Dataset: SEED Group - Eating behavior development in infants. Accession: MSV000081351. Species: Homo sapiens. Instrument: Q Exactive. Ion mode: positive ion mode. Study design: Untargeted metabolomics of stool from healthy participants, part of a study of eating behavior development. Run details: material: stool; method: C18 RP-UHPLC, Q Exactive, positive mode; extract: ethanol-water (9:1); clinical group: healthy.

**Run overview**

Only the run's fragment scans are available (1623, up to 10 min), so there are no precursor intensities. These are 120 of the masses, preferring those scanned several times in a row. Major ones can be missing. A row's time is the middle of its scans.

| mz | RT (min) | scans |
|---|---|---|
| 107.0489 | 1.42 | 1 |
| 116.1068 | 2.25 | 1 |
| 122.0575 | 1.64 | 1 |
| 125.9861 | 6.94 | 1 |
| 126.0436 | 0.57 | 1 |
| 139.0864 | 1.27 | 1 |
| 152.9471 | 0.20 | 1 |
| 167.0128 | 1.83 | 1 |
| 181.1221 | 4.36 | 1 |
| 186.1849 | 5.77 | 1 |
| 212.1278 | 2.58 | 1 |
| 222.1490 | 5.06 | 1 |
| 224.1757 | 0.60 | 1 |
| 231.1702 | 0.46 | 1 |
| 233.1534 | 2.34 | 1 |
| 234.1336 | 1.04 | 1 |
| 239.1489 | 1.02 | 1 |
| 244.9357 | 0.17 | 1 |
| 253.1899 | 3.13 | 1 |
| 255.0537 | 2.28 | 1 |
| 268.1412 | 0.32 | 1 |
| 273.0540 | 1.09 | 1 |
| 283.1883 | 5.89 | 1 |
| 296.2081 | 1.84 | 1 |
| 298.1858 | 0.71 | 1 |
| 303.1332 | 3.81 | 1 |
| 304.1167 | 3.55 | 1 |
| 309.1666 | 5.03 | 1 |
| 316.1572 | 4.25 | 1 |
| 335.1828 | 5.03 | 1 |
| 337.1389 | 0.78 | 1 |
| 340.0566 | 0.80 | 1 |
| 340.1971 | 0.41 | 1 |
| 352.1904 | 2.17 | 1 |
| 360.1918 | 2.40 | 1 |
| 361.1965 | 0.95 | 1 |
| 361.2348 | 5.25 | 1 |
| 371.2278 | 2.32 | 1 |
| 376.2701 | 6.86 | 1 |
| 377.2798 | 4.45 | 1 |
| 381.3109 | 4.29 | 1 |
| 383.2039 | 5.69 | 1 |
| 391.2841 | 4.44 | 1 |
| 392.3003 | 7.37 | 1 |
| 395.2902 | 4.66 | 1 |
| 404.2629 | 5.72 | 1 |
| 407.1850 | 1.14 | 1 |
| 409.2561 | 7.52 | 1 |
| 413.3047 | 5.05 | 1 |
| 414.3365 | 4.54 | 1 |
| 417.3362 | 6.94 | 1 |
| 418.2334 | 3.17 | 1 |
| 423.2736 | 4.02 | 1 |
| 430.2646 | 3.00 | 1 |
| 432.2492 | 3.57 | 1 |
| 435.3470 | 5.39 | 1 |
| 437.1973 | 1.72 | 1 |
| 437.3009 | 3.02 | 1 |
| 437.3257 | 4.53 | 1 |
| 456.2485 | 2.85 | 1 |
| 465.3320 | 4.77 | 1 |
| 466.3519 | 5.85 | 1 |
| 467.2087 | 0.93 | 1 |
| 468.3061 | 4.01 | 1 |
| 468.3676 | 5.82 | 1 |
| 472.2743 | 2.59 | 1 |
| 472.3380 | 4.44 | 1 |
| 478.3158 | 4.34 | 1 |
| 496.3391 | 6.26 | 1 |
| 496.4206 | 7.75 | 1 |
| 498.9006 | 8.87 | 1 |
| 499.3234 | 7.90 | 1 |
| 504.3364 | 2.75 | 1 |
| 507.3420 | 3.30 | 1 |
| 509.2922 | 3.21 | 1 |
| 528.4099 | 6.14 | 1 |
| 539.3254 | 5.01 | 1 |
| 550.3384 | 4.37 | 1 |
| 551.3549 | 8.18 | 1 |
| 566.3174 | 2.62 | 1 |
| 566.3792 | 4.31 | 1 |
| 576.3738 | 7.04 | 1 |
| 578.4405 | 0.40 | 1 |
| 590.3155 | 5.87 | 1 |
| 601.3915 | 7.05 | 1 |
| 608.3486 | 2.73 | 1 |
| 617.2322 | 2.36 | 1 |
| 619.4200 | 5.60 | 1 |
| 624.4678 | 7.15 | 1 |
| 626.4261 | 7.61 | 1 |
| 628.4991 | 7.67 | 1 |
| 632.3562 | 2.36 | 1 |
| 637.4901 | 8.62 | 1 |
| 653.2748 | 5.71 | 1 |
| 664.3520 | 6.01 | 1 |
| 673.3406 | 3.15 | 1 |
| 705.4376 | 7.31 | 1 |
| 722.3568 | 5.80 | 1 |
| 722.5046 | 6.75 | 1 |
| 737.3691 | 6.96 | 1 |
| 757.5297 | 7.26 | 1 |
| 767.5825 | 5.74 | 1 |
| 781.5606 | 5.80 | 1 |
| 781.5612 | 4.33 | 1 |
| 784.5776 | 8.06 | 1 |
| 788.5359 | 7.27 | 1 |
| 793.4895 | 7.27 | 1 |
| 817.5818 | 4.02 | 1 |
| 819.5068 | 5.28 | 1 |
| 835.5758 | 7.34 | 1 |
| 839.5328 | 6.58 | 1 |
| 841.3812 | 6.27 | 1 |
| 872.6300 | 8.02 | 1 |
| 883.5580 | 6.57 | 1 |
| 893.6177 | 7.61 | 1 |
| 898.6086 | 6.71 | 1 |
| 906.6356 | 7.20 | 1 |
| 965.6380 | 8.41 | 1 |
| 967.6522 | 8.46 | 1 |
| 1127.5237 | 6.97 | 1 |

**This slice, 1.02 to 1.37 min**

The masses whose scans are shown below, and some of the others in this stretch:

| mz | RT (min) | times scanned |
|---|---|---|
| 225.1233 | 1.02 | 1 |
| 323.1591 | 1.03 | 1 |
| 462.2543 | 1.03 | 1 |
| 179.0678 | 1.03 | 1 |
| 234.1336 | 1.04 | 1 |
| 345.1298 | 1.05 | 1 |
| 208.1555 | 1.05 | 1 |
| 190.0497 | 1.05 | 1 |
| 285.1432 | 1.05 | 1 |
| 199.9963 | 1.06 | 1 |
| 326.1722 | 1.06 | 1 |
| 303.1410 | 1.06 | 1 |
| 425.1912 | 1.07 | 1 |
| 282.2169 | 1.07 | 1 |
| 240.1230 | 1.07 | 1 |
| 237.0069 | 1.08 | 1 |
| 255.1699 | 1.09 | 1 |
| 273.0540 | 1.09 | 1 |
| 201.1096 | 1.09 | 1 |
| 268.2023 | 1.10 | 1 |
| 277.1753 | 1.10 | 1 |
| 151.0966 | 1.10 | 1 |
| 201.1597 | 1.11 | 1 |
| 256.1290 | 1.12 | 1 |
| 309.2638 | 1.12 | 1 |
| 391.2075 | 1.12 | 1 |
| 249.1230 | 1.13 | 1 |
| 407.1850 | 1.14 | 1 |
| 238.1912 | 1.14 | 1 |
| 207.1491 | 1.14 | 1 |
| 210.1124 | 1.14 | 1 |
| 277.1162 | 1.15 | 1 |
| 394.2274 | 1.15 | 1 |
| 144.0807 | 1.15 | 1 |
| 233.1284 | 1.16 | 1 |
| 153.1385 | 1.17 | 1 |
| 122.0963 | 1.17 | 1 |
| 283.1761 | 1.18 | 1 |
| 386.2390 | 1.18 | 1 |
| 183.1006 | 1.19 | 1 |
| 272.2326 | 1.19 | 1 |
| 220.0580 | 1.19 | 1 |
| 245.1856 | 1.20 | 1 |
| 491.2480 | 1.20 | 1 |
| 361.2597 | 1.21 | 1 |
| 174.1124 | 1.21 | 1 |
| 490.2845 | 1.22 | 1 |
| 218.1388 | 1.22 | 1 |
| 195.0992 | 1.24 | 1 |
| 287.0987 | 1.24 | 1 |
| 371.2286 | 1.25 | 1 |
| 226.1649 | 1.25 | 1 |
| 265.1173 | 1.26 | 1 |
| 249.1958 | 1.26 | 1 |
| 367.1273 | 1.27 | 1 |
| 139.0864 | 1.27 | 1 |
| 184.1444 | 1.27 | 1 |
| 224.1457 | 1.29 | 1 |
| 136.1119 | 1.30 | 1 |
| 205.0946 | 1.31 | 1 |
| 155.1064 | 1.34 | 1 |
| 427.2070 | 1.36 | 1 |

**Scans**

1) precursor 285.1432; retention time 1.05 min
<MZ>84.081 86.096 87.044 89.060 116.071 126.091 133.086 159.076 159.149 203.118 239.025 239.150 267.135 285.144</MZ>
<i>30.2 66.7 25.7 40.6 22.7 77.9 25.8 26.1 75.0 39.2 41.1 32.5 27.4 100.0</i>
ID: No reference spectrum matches. Tentative formulas, best first: C13H21N2O5+ 0.64. Top candidate: [M+H]+ of C13H20N2O5. Assuming C13H21N2O5+: fragment formulas: 267.135 C13H19N2O4+, 203.118 C12H15N2O+, 159.076 C6H11N2O3+, 133.086 C6H13O3+, 126.091 C7H12NO+, 116.071 C5H10NO2+, 89.060 C4H9O2+, 87.044 C4H7O2+, 86.096 C5H12N+, 84.081 C5H10N+.

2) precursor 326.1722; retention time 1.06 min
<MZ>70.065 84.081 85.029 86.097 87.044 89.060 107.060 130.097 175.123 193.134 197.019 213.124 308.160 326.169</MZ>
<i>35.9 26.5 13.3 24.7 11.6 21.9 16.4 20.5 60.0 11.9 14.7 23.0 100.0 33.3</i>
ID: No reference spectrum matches. Formula: undetermined. By mass alone: 130.097 C5H12N3O+, 107.060 C6H7N2+, 89.060 C4H9O2+, 87.044 C4H7O2+, 86.097 C5H12N+, 85.029 C4H5O2+, 84.081 C5H10N+, 70.065 C4H8N+.

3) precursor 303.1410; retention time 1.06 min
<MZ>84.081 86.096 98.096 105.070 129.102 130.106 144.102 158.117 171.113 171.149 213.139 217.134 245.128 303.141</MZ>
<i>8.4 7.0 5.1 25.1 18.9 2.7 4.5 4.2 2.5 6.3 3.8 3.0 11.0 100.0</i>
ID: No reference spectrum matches. Formula: undetermined. By mass alone: 171.149 C9H19N2O+, 171.113 C8H15N2O2+, 158.117 C8H16NO2+, 144.102 C7H14NO2+, 129.102 C6H13N2O+, 105.070 C8H9+, 98.096 C6H12N+, 86.096 C5H12N+, 84.081 C5H10N+.

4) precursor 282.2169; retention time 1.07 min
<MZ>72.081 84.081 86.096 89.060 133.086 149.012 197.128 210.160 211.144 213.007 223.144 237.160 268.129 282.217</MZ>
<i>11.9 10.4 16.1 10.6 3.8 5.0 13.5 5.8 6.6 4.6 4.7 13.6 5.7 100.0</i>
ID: Ion formula probably C15H28N3O2+. A better scan would help confirm this.
Assigned peaks: 72.081 C4H10N+; 84.081 C5H10N+; 86.096 C5H12N+; 197.128 C10H17N2O2+ (loss of C5H11N); 210.160 C11H20N3O+ (loss of C4H8O); 211.144 C11H19N2O2+ (loss of C4H9N); 223.144 C12H19N2O2+ (loss of C3H9N); 237.160 C13H21N2O2+ (loss of C2H7N); 282.217 C15H28N3O2+ (precursor)

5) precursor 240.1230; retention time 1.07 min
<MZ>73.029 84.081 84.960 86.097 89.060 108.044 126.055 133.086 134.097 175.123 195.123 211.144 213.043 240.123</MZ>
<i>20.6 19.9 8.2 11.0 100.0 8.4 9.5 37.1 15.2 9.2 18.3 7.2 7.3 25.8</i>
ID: Ion C12H18NO4+, likely [M+H]+ of C12H17NO4; structure open.
Assigned peaks: 73.029 C3H5O2+; 84.081 C5H10N+; 86.097 C5H12N+; 89.060 C4H9O2+; 108.044 C6H6NO+; 126.055 C6H8NO2+; 133.086 C6H13O3+; 134.097 C9H12N+; 240.123 C12H18NO4+ (precursor)

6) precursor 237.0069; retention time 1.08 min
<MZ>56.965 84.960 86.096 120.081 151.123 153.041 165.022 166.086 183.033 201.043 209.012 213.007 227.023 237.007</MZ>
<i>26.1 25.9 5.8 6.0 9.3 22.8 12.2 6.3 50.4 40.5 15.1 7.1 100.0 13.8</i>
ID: Probably not a sample metabolite as such: calcium adduct ion, CaC9H9O5+.

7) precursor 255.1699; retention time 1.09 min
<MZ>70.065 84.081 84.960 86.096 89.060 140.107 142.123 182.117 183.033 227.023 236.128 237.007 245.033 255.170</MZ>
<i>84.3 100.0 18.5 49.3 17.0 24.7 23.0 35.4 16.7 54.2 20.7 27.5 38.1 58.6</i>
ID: Ion formula probably C13H23N2O3+.
Assigned peaks: 70.065 C4H8N+; 84.081 C5H10N+; 86.096 C5H12N+; 140.107 C8H14NO+; 142.123 C8H16NO+; 182.117 C10H16NO2+ (loss of C3H7NO); 255.170 C13H23N2O3+ (precursor)

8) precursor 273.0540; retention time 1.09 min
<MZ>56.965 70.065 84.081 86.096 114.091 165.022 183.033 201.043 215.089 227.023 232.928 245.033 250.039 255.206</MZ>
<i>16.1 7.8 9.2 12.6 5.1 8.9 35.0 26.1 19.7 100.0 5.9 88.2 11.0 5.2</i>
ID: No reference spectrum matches. Formula: undetermined. By mass alone: 114.091 C6H12NO+, 84.081 C5H10N+, 70.065 C4H8N+.

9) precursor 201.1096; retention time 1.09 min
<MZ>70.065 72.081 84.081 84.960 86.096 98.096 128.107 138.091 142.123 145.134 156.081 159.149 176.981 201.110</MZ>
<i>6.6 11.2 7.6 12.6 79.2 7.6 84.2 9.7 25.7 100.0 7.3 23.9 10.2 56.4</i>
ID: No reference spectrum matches. Formula: undetermined. By mass alone: 128.107 C7H14NO+, 98.096 C6H12N+, 84.081 C5H10N+, 72.081 C4H10N+, 70.065 C4H8N+.

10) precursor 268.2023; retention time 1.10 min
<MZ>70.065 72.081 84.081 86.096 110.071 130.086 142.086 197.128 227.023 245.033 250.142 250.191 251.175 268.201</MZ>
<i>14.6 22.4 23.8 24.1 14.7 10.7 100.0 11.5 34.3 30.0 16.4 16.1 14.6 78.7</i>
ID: Ion C14H26N3O2+, likely [M+NH4]+ of C14H22N2O2; structure open. A better scan would help confirm this.
Ranked candidates for C14H22N2O2 [M+NH4]+: CC(=O)NCCCCCNCc1ccccc1O: 24%; not listed: 76%
Assigned peaks: 70.065 C4H8N+; 72.081 C4H10N+; 84.081 C5H10N+; 86.096 C5H12N+; 110.071 C5H8N3+; 130.086 C6H12NO2+; 142.086 C7H12NO2+; 197.128 C10H17N2O2+ (loss of C4H9N); 250.191 C14H24N3O+ (loss of H2O); 251.175 C14H23N2O2+ (loss of NH3); 268.201 C14H26N3O2+ (precursor)

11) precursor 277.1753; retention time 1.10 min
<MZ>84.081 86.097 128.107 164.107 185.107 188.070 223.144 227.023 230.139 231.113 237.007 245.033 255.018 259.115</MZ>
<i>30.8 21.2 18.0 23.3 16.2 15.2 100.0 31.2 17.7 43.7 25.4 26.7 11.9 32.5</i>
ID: Ion C12H25N2O5+, likely [M+H]+ of C12H24N2O5; structure open. A better scan would help confirm this.
Assigned peaks: 84.081 C5H10N+; 86.097 C5H12N+; 128.107 C7H14NO+; 164.107 C10H14NO+; 223.144 C12H19N2O2+ (loss of 3 H2O); 230.139 C11H20NO4+ (loss of CH5NO)

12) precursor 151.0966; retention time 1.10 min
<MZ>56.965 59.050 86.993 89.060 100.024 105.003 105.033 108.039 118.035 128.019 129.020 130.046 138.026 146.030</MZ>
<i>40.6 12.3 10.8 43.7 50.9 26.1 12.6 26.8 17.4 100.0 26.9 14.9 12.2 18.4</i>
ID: Ion C6H15O4+, likely [M+H]+ of C6H14O4; structure open. Some main peaks are unassigned, so the spectrum may be mixed.

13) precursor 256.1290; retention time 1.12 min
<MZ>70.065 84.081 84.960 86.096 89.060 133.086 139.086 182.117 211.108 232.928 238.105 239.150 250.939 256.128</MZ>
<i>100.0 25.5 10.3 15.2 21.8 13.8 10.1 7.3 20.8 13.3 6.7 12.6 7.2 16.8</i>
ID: Ion formula probably C11H18N3O4+.
Assigned peaks: 70.065 C4H8N+; 84.081 C5H10N+; 86.096 C5H12N+; 89.060 C4H9O2+; 133.086 C6H13O3+; 139.086 C7H11N2O+; 182.117 C10H16NO2+ (loss of CH2N2O2); 211.108 C10H15N2O3+ (loss of CH3NO); 256.128 C11H18N3O4+ (precursor)

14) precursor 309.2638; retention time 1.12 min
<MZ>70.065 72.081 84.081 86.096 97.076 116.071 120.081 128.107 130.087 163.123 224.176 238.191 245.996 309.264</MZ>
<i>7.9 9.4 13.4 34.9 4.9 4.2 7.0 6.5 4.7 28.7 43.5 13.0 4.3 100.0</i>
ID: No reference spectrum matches. Tentative formulas, best first: C17H33N4O+ 0.13. By mass alone: 163.123 C10H15N2+, 128.107 C7H14NO+, 120.081 C8H10N+, 97.076 C5H9N2+, 86.096 C5H12N+, 84.081 C5H10N+, 72.081 C4H10N+, 70.065 C4H8N+.

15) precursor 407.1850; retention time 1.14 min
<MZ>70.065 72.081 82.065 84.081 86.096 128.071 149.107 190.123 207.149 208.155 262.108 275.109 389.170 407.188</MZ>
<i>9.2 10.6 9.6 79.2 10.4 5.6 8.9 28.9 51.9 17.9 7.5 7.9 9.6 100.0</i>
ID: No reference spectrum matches. Formula: undetermined. By mass alone: 149.107 C9H13N2+, 128.071 C6H10NO2+, 86.096 C5H12N+, 84.081 C5H10N+, 82.065 C5H8N+, 72.081 C4H10N+, 70.065 C4H8N+.

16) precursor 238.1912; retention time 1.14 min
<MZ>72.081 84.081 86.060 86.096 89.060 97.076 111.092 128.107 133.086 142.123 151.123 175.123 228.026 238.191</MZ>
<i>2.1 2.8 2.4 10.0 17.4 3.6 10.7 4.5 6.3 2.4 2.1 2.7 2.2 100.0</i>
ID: Ion formula probably C13H24N3O+. Another ion of the same compound would help confirm this.
Assigned peaks: 72.081 C4H10N+; 84.081 C5H10N+; 86.060 C4H8NO+; 86.096 C5H12N+; 97.076 C5H9N2+; 111.092 C6H11N2+; 128.107 C7H14NO+; 142.123 C8H16NO+ (loss of C5H8N2); 151.123 C9H15N2+ (loss of C4H9NO); 175.123 C11H15N2+; 238.191 C13H24N3O+ (precursor)

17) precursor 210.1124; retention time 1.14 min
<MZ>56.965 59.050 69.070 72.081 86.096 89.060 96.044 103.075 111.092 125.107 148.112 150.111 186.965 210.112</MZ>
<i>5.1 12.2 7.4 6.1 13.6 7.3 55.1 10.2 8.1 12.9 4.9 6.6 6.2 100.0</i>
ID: Ion C11H16NO3+, likely [M+H]+ of C11H15NO3; structure open.
Assigned peaks: 59.050 C3H7O+; 69.070 C5H9+; 72.081 C4H10N+; 86.096 C5H12N+; 96.044 C5H6NO+; 103.075 C5H11O2+; 148.112 C10H14N+ (loss of CH2O3); 210.112 C11H16NO3+ (precursor)

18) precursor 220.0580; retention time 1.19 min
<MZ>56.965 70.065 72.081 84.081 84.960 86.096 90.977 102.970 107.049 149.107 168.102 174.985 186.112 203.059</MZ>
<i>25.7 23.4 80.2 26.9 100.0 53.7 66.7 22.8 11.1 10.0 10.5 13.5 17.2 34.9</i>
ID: Ion formula probably C9H11NNaO4+. Another ion of the same compound would help confirm this. Some main peaks are unassigned, so the spectrum may be mixed.

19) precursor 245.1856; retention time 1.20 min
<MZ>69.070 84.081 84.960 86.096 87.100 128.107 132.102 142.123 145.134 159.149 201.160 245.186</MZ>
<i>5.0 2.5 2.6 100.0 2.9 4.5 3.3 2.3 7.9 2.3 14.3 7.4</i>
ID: Ion C12H25N2O3+, likely [M+H]+ of C12H24N2O3; structure open. Likely class: Carboxylic acids and derivatives.
Ranked candidates for C12H24N2O3 [M+H]+: Isoleucylisoleucine, CCC(C)C(N)C(=O)NC(C(=O)O)C(C)CC: 6%; Leucylleucine, CC(C)CC(N)C(=O)NC(CC(C)C)C(=O)O: 5%; H-Leu-Ile-OH, CCC(C)C(NC(=O)C(N)CC(C)C)C(=O)O: 5%; H-Ile-Leu-OH, CCC(C)C(N)C(=O)NC(CC(C)C)C(=O)O: 4%; not listed: 80%
Assigned peaks: 69.070 C5H9+; 86.096 C5H12N+; 128.107 C7H14NO+; 145.134 C7H17N2O+; 201.160 C10H21N2O2+ (loss of C2H4O); 245.186 C12H25N2O3+ (precursor)

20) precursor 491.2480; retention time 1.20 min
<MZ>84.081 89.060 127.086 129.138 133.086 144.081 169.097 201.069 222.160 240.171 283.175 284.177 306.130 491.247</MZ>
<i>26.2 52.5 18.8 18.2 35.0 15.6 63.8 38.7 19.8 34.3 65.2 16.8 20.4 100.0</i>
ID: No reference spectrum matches. Formula: undetermined. By mass alone: 169.097 C8H13N2O2+, 144.081 C10H10N+, 133.086 C6H13O3+, 129.138 C7H17N2+, 127.086 C6H11N2O+, 89.060 C4H9O2+, 84.081 C5H10N+.

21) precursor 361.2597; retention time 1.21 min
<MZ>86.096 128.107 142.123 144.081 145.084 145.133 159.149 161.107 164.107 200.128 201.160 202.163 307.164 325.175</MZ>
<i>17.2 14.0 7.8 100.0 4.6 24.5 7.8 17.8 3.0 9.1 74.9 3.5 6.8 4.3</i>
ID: Ion formula probably C20H33N4O2+. Another ion of the same compound would help confirm this.
Assigned peaks: 86.096 C5H12N+; 128.107 C7H14NO+; 142.123 C8H16NO+; 144.081 C10H10N+; 145.133 C7H17N2O+; 159.149 C8H19N2O+; 161.107 C10H13N2+; 201.160 C10H21N2O2+

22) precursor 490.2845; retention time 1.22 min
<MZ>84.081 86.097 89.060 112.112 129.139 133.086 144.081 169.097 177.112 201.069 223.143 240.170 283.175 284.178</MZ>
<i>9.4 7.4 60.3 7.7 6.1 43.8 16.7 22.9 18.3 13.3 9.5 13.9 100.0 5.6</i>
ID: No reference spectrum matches. Formula: undetermined. By mass alone: 169.097 C8H13N2O2+, 144.081 C10H10N+, 133.086 C6H13O3+, 129.139 C7H17N2+, 112.112 C7H14N+, 89.060 C4H9O2+, 86.097 C5H12N+, 84.081 C5H10N+.

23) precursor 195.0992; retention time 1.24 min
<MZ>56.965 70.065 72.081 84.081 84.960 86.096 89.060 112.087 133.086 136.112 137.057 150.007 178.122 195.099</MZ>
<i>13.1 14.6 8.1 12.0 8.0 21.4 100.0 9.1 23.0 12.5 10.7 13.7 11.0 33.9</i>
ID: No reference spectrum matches. Formula: undetermined. By mass alone: 133.086 C6H13O3+, 112.087 C5H10N3+, 89.060 C4H9O2+, 86.096 C5H12N+, 84.081 C5H10N+, 72.081 C4H10N+, 70.065 C4H8N+.

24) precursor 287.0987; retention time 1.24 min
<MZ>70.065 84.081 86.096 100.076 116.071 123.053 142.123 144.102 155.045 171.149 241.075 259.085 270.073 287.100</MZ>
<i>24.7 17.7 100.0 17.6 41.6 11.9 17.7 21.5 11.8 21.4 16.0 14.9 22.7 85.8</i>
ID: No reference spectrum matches. Tentative formulas, best first: C10H15N4O6+ 0.77. Top candidate: [M+H]+ of C10H14N4O6. Assuming C10H15N4O6+: assigned product ions: 155.045 C6H7N2O3+, 144.102 C7H14NO2+, 116.071 C5H10NO2+, 100.076 C5H10NO+, 86.096 C5H12N+, 84.081 C5H10N+, 70.065 C4H8N+. Precursor loses NH3 to 270.073.

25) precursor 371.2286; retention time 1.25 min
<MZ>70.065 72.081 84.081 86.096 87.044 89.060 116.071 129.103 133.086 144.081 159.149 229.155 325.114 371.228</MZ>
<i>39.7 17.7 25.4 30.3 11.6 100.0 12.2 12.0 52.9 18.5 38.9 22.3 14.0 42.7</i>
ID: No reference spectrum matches. Tentative formulas, best first: C17H31N4O5+ 0.61. Top candidate: [M+H]+ of C17H30N4O5. Assuming C17H31N4O5+: peaks explained: 229.155 C11H21N2O3+, 159.149 C8H19N2O+, 144.081 C10H10N+, 129.103 C6H13N2O+, 116.071 C5H10NO2+, 87.044 C4H7O2+, 86.096 C5H12N+, 84.081 C5H10N+, 72.081 C4H10N+, 70.065 C4H8N+.

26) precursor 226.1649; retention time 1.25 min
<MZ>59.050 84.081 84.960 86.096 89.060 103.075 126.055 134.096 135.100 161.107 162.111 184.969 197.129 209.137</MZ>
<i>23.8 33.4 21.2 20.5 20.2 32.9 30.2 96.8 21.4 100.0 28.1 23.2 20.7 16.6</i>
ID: Ion formula probably C9H24NO5+. Some main peaks are unassigned, so the spectrum may be mixed.

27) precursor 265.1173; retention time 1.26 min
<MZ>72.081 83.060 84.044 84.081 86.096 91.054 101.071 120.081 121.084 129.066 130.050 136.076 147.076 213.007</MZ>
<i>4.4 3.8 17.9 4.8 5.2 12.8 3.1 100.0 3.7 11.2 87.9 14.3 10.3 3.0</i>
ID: Likely Phenylacetylglutamine, NC(=O)CCC(NC(=O)Cc1ccccc1)C(=O)O (C13H16N2O4, [M+H]+). Likely class: Carboxylic acids and derivatives.
Ranked candidates for C13H16N2O4 [M+H]+: Phenylacetylglutamine, NC(=O)CCC(NC(=O)Cc1ccccc1)C(=O)O: 83%; not listed: 17%
Assigned peaks: 72.081 C4H10N+; 84.044 C4H6NO+; 84.081 C5H10N+; 86.096 C5H12N+; 91.054 C7H7+ benzyl/tropylium; 120.081 C8H10N+; 129.066 C5H9N2O2+; 130.050 C5H8NO3+ from *C(CCC(N)=O)C(=O)O; 136.076 C8H10NO+ from *NC(=O)Cc1ccccc1; 147.076 C5H11N2O3+ from *NC(CCC(N)=O)C(=O)O

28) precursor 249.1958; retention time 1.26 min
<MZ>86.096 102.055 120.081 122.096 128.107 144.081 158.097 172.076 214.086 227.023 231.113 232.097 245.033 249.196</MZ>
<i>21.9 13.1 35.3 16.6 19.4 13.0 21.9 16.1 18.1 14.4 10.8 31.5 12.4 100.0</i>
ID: Ion formula probably C15H25N2O+.

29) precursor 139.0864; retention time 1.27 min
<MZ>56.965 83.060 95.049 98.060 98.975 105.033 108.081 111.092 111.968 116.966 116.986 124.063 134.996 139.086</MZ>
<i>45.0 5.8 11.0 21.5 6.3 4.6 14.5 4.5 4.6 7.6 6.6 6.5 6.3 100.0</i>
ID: Ion formula C7H11N2O+; adduct and structure open.

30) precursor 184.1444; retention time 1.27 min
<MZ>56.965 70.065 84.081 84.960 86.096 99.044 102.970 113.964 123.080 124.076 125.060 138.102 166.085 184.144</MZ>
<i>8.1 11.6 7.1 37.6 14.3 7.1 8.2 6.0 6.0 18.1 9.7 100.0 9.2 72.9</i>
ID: Ion formula probably C9H18N3O+.
Assigned peaks: 70.065 C4H8N+; 84.081 C5H10N+; 86.096 C5H12N+ (loss of C4H6N2O); 123.080 C8H11O+ (loss of CH7N3); 124.076 C7H10NO+ (loss of C2H8N2); 138.102 C7H12N3+ (loss of C2H6O); 184.144 C9H18N3O+ (precursor)

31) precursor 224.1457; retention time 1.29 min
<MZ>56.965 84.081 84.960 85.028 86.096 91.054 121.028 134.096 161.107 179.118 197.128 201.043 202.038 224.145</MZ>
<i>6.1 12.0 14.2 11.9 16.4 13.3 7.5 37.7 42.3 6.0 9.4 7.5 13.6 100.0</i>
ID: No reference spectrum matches. Formula: undetermined. By mass alone: 134.096 C9H12N+, 91.054 C7H7+, 86.096 C5H12N+, 84.081 C5H10N+.

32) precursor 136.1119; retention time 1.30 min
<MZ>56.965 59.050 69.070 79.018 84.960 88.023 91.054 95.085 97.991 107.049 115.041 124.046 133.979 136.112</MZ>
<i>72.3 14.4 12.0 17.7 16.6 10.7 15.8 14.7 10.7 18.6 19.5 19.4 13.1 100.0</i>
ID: Ion formula probably C9H14N+. Some main peaks are unassigned, so the spectrum may be mixed.

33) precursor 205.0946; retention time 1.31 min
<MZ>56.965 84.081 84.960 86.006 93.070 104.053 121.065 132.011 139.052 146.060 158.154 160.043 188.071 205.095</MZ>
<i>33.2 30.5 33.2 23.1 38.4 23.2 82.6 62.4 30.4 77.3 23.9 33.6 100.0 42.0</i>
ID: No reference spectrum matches. Formula: undetermined. By mass alone: 121.065 C8H9O+, 93.070 C7H9+, 84.081 C5H10N+.

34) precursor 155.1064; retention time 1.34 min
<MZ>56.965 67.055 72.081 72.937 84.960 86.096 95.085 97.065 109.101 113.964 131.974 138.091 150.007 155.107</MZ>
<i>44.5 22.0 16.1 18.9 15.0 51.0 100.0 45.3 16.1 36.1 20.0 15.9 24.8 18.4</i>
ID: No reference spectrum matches. Formula: undetermined. Precursor loses CH2O2 to 109.101, C2H4O2 to 95.085. By mass alone: 109.101 C8H13+, 97.065 C6H9O+, 95.085 C7H11+, 86.096 C5H12N+, 67.055 C5H7+.

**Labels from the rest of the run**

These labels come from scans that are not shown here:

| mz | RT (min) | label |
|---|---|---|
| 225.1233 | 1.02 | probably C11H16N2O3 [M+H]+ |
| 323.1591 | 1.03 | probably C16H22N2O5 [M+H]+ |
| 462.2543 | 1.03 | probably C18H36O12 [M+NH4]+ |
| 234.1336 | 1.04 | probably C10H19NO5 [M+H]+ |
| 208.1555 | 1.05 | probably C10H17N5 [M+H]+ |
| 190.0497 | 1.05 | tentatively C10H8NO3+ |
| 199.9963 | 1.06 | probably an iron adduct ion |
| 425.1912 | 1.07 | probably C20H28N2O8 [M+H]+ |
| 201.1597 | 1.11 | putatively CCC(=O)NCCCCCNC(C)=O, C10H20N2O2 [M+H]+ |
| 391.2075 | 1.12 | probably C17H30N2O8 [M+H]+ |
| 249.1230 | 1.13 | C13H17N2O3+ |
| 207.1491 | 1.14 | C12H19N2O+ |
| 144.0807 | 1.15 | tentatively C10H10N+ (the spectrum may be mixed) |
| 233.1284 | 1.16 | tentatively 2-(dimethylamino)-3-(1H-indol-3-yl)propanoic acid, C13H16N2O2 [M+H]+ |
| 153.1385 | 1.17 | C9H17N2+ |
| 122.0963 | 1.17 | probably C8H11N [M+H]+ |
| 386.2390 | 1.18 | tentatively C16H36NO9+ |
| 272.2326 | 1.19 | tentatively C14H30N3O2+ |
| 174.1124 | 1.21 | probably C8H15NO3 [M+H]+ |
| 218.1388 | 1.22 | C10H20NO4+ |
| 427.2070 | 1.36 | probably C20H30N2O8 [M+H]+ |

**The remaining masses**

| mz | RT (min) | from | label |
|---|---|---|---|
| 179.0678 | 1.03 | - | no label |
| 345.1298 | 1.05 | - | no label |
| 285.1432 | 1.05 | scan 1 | no label |
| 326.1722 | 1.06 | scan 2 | no label |
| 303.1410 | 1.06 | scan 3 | no label |
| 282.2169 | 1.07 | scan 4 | tentatively C15H28N3O2+ |
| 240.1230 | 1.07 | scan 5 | probably C12H17NO4 [M+H]+ |
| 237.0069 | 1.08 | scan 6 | probably a calcium adduct ion |
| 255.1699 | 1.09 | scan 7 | tentatively C13H23N2O3+ |
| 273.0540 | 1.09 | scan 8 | no label |
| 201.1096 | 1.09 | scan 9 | no label |
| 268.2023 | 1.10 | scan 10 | probably C14H22N2O2 [M+NH4]+ |
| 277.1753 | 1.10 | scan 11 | probably C12H24N2O5 [M+H]+ |
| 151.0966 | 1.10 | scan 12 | probably C6H14O4 [M+H]+ (the spectrum may be mixed) |
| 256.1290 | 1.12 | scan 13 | tentatively C11H18N3O4+ |
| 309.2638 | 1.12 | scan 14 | no label |
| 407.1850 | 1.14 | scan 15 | no label |
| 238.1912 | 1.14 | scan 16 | tentatively C13H24N3O+ |
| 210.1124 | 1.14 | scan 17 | probably C11H15NO3 [M+H]+ |
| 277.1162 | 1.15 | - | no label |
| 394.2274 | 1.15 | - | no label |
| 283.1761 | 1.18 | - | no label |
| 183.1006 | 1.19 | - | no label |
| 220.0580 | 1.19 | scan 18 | tentatively C9H11NNaO4+ (the spectrum may be mixed) |
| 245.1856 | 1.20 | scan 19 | probably C12H24N2O3 [M+H]+ |
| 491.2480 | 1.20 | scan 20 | no label |
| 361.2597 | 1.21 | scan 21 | tentatively C20H33N4O2+ |
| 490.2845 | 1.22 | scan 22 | no label |
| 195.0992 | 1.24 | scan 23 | no label |
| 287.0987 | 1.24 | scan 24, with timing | probably [M+Na]+ of the molecule that gives 265.1173 (likely Phenylacetylglutamine) |
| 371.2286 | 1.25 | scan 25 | no label |
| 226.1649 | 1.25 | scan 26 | tentatively C9H24NO5+ (the spectrum may be mixed) |
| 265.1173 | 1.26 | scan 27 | likely Phenylacetylglutamine, C13H16N2O4 [M+H]+ |
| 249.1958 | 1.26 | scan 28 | tentatively C15H25N2O+ |
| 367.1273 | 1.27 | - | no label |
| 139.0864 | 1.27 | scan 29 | probably C7H11N2O+ |
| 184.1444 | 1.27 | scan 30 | tentatively C9H18N3O+ |
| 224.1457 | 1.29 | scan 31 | no label |
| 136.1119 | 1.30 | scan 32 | tentatively C9H14N+ (the spectrum may be mixed) |
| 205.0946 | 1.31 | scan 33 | no label |
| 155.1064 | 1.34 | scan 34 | no label |

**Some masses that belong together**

- At 1.26 min, 2 masses probably come from one molecule, likely Phenylacetylglutamine (C13H16N2O4): 265.1173 [M+H]+ and 287.0987 [M+Na]+.